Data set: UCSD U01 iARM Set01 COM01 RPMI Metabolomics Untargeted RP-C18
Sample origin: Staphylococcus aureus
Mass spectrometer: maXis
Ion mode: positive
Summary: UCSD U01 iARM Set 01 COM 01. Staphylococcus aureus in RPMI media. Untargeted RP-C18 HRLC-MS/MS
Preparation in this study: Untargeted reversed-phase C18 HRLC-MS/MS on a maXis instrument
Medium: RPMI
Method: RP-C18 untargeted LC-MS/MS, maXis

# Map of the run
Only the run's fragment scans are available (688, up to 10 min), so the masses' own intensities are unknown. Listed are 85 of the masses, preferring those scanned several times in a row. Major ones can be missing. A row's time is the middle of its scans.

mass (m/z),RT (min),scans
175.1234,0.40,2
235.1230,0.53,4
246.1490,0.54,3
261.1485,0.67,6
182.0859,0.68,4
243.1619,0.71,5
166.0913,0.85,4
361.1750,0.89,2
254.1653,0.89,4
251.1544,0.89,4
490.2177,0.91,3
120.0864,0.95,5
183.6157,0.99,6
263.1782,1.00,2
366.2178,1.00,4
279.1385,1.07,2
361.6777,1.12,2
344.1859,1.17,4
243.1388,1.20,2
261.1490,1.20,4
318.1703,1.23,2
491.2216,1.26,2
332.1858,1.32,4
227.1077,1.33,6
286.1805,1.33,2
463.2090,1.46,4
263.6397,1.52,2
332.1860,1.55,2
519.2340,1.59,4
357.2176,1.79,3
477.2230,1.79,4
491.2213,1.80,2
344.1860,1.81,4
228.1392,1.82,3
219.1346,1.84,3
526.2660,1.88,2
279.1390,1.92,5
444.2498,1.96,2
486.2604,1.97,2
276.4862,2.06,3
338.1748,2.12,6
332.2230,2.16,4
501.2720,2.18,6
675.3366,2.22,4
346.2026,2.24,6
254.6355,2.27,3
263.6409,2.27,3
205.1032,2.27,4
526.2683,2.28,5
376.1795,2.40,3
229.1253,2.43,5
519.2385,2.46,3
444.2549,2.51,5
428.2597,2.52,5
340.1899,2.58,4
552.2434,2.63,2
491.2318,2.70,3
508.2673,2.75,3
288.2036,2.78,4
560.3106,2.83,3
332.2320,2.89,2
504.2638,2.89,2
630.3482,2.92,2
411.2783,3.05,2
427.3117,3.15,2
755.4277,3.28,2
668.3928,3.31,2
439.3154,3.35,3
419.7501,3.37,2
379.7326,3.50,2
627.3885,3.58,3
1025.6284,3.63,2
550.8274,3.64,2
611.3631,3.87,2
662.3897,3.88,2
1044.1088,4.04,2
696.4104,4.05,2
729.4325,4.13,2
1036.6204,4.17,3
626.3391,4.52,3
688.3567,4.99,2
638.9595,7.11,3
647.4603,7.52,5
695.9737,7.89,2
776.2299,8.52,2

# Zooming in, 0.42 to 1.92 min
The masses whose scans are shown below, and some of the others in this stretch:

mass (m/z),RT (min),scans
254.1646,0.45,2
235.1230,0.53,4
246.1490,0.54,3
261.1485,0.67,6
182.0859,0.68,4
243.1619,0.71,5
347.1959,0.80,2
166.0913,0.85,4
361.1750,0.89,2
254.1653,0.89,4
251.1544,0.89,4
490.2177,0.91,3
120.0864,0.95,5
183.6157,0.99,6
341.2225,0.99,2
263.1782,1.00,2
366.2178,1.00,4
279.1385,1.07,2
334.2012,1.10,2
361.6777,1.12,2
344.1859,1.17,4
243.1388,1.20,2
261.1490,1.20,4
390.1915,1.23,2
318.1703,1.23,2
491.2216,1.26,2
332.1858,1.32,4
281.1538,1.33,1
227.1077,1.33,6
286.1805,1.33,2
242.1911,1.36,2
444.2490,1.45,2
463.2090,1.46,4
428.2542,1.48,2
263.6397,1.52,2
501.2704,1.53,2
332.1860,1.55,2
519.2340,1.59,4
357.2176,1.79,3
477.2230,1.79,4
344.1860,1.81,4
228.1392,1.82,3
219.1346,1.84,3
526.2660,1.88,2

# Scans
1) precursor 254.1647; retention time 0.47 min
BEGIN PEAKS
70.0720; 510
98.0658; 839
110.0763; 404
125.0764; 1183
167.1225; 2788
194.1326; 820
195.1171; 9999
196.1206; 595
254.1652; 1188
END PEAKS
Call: Ion formula probably C11H20N5O2+. A better scan would help confirm this. Some main peaks are unassigned, so the spectrum may be mixed.

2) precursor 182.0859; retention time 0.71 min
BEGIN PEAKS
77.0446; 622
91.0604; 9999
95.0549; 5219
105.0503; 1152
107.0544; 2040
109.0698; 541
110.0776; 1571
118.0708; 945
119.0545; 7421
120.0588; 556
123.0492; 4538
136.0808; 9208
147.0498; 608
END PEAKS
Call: Precursor loses CH2O2 to 136.0808, C2H5NO2 to 107.0544. Formula: undetermined. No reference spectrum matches.

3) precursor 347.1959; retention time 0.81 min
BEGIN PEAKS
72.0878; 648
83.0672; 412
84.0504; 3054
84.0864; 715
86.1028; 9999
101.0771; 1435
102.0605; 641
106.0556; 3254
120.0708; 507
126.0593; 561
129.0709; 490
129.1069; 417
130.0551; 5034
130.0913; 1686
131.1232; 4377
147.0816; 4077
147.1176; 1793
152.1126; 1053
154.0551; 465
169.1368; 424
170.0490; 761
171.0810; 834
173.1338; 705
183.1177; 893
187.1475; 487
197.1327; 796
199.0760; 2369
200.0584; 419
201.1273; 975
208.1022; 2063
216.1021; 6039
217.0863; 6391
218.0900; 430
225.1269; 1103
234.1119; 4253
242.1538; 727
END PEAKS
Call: Ion C14H27N4O6+, likely [M+H]+ of C14H26N4O6; structure open. Some main peaks are unassigned, so the spectrum may be mixed.

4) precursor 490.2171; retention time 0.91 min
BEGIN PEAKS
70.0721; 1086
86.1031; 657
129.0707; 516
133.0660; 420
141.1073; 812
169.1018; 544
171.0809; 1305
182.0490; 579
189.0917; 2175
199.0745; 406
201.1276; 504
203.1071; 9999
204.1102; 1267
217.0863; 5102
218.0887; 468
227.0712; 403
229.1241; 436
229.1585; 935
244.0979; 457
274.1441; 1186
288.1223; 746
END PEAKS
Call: Low-mass fragments fit 169.1018 C13H13+, 129.0707 C10H9+. Formula: undetermined. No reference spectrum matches.

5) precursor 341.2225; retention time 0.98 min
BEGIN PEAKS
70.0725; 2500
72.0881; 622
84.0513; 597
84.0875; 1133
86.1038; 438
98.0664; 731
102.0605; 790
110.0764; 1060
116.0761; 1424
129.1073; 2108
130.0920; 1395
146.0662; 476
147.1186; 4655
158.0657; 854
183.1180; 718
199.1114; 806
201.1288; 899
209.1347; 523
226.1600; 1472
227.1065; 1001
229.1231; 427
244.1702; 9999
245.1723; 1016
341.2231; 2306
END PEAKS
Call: Likely prolylprolyllysine, NCCCCC(NC(=O)C1CCCN1C(=O)C1CCCN1)C(=O)O or a close isomer (C16H28N4O4, [M+H]+).
Peaks:
m/z 147.1186 C11H15+ (C5H14N4O4 lost)
m/z 183.1180 C14H15+
m/z 199.1114 C14H15O+
m/z 201.1288 C14H17O+
Chance of each structure for C16H28N4O4 [M+H]+:
prolylprolyllysine, NCCCCC(NC(=O)C1CCCN1C(=O)C1CCCN1)C(=O)O (0.38)
not listed (0.62)

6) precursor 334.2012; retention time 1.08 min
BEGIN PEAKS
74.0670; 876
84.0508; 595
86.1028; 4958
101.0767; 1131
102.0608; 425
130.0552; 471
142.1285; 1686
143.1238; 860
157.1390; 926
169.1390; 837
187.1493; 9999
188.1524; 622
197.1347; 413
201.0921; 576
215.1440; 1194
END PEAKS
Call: Ion C14H28N3O6+, likely [M+H]+ of C14H27N3O6; structure open. Some main peaks are unassigned, so the spectrum may be mixed.

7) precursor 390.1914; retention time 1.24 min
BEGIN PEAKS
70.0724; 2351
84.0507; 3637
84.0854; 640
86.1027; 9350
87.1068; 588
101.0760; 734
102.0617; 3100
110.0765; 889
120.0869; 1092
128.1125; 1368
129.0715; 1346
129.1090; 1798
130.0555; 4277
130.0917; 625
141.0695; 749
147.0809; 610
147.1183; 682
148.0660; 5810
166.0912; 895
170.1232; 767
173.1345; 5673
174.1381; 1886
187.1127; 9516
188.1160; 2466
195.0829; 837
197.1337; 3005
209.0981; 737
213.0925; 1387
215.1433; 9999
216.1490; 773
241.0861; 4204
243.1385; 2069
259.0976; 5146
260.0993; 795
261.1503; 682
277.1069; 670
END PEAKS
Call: Ion formula probably C16H28N3O8+. The call may need more than this one scan.
Peaks:
m/z 129.0715 C10H9+
m/z 141.0695 C11H9+
m/z 147.0809 C10H11O+
m/z 147.1183 C11H15+
m/z 173.1345 C13H17+
m/z 187.1127 C13H15O+
m/z 197.1337 C15H17+
m/z 209.0981 C15H13O+
m/z 213.0925 C14H13O2+
m/z 215.1433 C15H19O+
m/z 241.0861 C15H13O3+
m/z 259.0976 C15H15O4+
m/z 277.1069 C15H17O5+

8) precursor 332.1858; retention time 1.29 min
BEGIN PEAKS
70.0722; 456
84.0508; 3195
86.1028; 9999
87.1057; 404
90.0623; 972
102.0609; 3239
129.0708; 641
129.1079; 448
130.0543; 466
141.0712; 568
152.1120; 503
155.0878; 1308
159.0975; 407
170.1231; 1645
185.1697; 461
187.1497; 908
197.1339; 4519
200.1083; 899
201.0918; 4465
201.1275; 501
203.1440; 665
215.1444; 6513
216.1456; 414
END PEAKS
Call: Ion formula probably C14H26N3O6+. The call may need more than this one scan. Some main peaks are unassigned, so the spectrum may be mixed.

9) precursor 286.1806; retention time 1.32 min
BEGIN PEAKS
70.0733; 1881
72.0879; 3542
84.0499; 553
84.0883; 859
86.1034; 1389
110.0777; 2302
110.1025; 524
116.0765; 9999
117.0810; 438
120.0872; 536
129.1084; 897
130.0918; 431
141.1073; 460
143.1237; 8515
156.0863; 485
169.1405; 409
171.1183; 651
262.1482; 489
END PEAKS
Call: Ion C13H24N3O4+, likely [M+H]+ of C13H23N3O4; structure open. Some main peaks are unassigned, so the spectrum may be mixed.

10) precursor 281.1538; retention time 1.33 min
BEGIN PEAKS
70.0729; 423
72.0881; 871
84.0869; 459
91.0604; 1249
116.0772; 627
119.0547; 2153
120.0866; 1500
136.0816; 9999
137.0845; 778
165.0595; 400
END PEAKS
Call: Ion C14H21N2O4+, likely [M+H]+ of C14H20N2O4; structure open. Some main peaks are unassigned, so the spectrum may be mixed.

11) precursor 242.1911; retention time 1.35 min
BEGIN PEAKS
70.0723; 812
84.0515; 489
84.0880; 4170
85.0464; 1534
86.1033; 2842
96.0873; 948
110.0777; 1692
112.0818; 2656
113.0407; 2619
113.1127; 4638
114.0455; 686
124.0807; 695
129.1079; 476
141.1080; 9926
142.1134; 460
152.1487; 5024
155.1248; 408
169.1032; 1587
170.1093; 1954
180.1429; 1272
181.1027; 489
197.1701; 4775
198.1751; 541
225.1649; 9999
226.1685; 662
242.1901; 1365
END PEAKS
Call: Precursor loses NH3 to 225.1649, CH3NO to 197.1701. Formula: undetermined. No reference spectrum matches.

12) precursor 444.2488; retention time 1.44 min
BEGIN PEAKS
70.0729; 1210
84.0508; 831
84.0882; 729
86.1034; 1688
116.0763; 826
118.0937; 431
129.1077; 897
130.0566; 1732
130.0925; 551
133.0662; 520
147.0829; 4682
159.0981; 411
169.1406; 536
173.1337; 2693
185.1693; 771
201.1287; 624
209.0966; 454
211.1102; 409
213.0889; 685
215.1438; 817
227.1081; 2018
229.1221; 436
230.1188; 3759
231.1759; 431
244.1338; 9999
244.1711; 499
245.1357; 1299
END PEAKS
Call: Ion formula probably C19H34N5O7+. The call may need more than this one scan.
Peaks:
m/z 133.0662 C9H9O+
m/z 173.1337 C13H17+
m/z 201.1287 C14H17O+
m/z 209.0966 C15H13O+
m/z 213.0889 C9H13N2O4+
m/z 215.1438 C15H19O+
m/z 227.1081 C15H15O2+
m/z 229.1221 C15H17O2+
m/z 230.1188 C14H16NO2+
m/z 231.1759 C16H23O+
m/z 244.1338 C15H18NO2+
m/z 244.1711 C16H22NO+

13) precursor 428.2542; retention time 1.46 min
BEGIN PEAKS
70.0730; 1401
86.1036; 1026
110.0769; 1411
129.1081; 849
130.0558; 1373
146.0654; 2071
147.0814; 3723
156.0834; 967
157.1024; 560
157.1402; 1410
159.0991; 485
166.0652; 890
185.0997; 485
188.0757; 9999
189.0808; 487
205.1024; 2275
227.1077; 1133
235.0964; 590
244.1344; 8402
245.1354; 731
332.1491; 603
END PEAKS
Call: Ion formula C19H34N5O6+; adduct and structure open. A better scan would help confirm this.

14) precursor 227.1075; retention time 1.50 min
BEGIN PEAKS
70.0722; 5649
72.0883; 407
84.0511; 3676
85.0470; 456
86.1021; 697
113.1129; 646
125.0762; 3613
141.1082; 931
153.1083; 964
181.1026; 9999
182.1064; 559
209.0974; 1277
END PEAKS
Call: Precursor loses H2O to 209.0974, CH2O2 to 181.1026. Formula: undetermined. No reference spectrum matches.

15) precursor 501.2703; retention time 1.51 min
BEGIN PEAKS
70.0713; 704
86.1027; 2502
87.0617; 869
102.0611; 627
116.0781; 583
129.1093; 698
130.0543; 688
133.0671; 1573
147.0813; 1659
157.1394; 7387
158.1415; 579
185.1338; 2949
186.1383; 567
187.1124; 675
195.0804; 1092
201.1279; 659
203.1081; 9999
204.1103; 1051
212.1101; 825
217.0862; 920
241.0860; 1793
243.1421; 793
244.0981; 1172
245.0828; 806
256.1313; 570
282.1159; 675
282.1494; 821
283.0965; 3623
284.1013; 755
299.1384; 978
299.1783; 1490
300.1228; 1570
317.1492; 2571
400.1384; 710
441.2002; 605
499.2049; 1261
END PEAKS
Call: Ion formula probably C21H37N6O8+. The call may need more than this one scan.
Peaks:
m/z 147.0813 C10H11O+
m/z 185.1338 C14H17+
m/z 187.1124 C13H15O+
m/z 195.0804 C14H11O+
m/z 201.1279 C14H17O+
m/z 203.1081 C13H15O2+
m/z 217.0862 C13H13O3+
m/z 244.0981 C14H14NO3+
m/z 282.1159 C10H20NO8+
m/z 282.1494 C18H20NO2+
m/z 299.1384 C12H19N4O5+
m/z 299.1783 C18H23N2O2+
m/z 317.1492 C12H21N4O6+ (C9H16N2O2 lost)
m/z 441.2002 C19H29N4O8+ (C2H8N2 lost)

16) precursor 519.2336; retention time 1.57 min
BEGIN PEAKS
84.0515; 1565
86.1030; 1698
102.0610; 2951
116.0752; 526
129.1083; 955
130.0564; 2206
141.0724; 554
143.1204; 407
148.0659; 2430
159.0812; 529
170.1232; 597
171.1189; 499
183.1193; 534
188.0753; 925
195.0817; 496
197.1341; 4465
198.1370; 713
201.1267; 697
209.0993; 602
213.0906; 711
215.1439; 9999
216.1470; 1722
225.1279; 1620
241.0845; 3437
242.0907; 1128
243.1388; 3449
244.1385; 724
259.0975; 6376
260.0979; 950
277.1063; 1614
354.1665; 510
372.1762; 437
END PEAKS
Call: Ion C21H35N4O11+, likely [M+H]+ of C21H34N4O11; structure open. Likely class: Polypeptides. A better scan would help confirm this.
Peaks:
m/z 159.0812 C11H11O+
m/z 195.0817 C14H11O+
m/z 197.1341 C15H17+
m/z 201.1267 C14H17O+
m/z 213.0906 C14H13O2+
m/z 215.1439 C15H19O+
m/z 225.1279 C16H17O+
m/z 243.1388 C16H19O2+
m/z 354.1665 C16H24N3O6+ (C5H11NO5 lost)
m/z 372.1762 C16H26N3O7+ (C5H9NO4 lost)
Chance of each structure for C21H34N4O11 [M+H]+:
CC(C)CC(NC(=O)C(N)CCC(=O)O)C(=O)NC(CCC(=O)O)C(=O)NC(CCC(=O)O)C(=O)O (in silico) (0.12)
not listed (0.88)

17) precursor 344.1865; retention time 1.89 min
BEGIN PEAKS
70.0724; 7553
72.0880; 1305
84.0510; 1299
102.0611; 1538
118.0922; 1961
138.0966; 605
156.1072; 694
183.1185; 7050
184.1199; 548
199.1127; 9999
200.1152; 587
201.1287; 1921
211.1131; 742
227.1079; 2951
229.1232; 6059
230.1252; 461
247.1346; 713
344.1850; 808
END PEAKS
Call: Ion formula probably C15H26N3O6+. The call may need more than this one scan.
Peaks:
m/z 183.1185 C14H15+
m/z 199.1127 C14H15O+
m/z 201.1287 C14H17O+
m/z 344.1850 C15H26N3O6+ (precursor)
Chance of each structure for C15H25N3O6 [M+H]+:
Val-Glu-Pro, CC(C)C(N)C(=O)NC(CCC(=O)O)C(=O)N1CCCC1C(=O)O (0.45)
Glu-Val-Pro, CC(C)C(NC(=O)C(N)CCC(=O)O)C(=O)N1CCCC1C(=O)O (0.05)
not listed (0.50)

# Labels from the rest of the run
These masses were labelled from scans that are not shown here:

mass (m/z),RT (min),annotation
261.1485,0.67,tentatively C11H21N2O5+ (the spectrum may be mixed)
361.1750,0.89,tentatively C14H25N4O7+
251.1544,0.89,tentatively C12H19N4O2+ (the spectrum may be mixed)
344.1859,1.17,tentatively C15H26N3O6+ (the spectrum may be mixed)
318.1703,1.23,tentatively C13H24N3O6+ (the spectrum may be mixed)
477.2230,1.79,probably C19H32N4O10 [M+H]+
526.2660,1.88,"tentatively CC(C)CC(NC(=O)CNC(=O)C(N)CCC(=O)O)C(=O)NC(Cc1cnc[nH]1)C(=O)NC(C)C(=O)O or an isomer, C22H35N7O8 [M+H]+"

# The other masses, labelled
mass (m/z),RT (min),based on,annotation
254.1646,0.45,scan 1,tentatively C11H20N5O2+ (the spectrum may be mixed)
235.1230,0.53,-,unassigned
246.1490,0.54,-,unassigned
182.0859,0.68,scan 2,unassigned
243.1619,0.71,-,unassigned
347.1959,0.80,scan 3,probably C14H26N4O6 [M+H]+ (the spectrum may be mixed)
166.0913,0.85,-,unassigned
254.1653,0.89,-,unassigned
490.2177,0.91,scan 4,unassigned
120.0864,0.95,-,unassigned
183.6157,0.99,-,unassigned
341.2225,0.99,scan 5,"likely prolylprolyllysine or an isomer, C16H28N4O4 [M+H]+"
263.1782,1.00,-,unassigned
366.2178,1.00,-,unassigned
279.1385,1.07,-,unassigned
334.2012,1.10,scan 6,probably C14H27N3O6 [M+H]+ (the spectrum may be mixed)
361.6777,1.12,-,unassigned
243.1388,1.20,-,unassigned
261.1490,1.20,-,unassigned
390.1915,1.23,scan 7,tentatively C16H28N3O8+
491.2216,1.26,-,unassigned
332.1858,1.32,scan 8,tentatively C14H26N3O6+ (the spectrum may be mixed)
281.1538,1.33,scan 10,probably C14H20N2O4 [M+H]+ (the spectrum may be mixed)
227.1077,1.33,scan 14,unassigned
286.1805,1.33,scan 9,probably C13H23N3O4 [M+H]+ (the spectrum may be mixed)
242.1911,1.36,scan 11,unassigned
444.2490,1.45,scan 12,tentatively C19H34N5O7+
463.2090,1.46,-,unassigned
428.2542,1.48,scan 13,probably C19H34N5O6+
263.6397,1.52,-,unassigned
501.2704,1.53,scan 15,tentatively C21H37N6O8+
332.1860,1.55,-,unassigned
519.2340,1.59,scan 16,probably C21H34N4O11 [M+H]+
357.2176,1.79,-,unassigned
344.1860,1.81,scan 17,tentatively C15H26N3O6+
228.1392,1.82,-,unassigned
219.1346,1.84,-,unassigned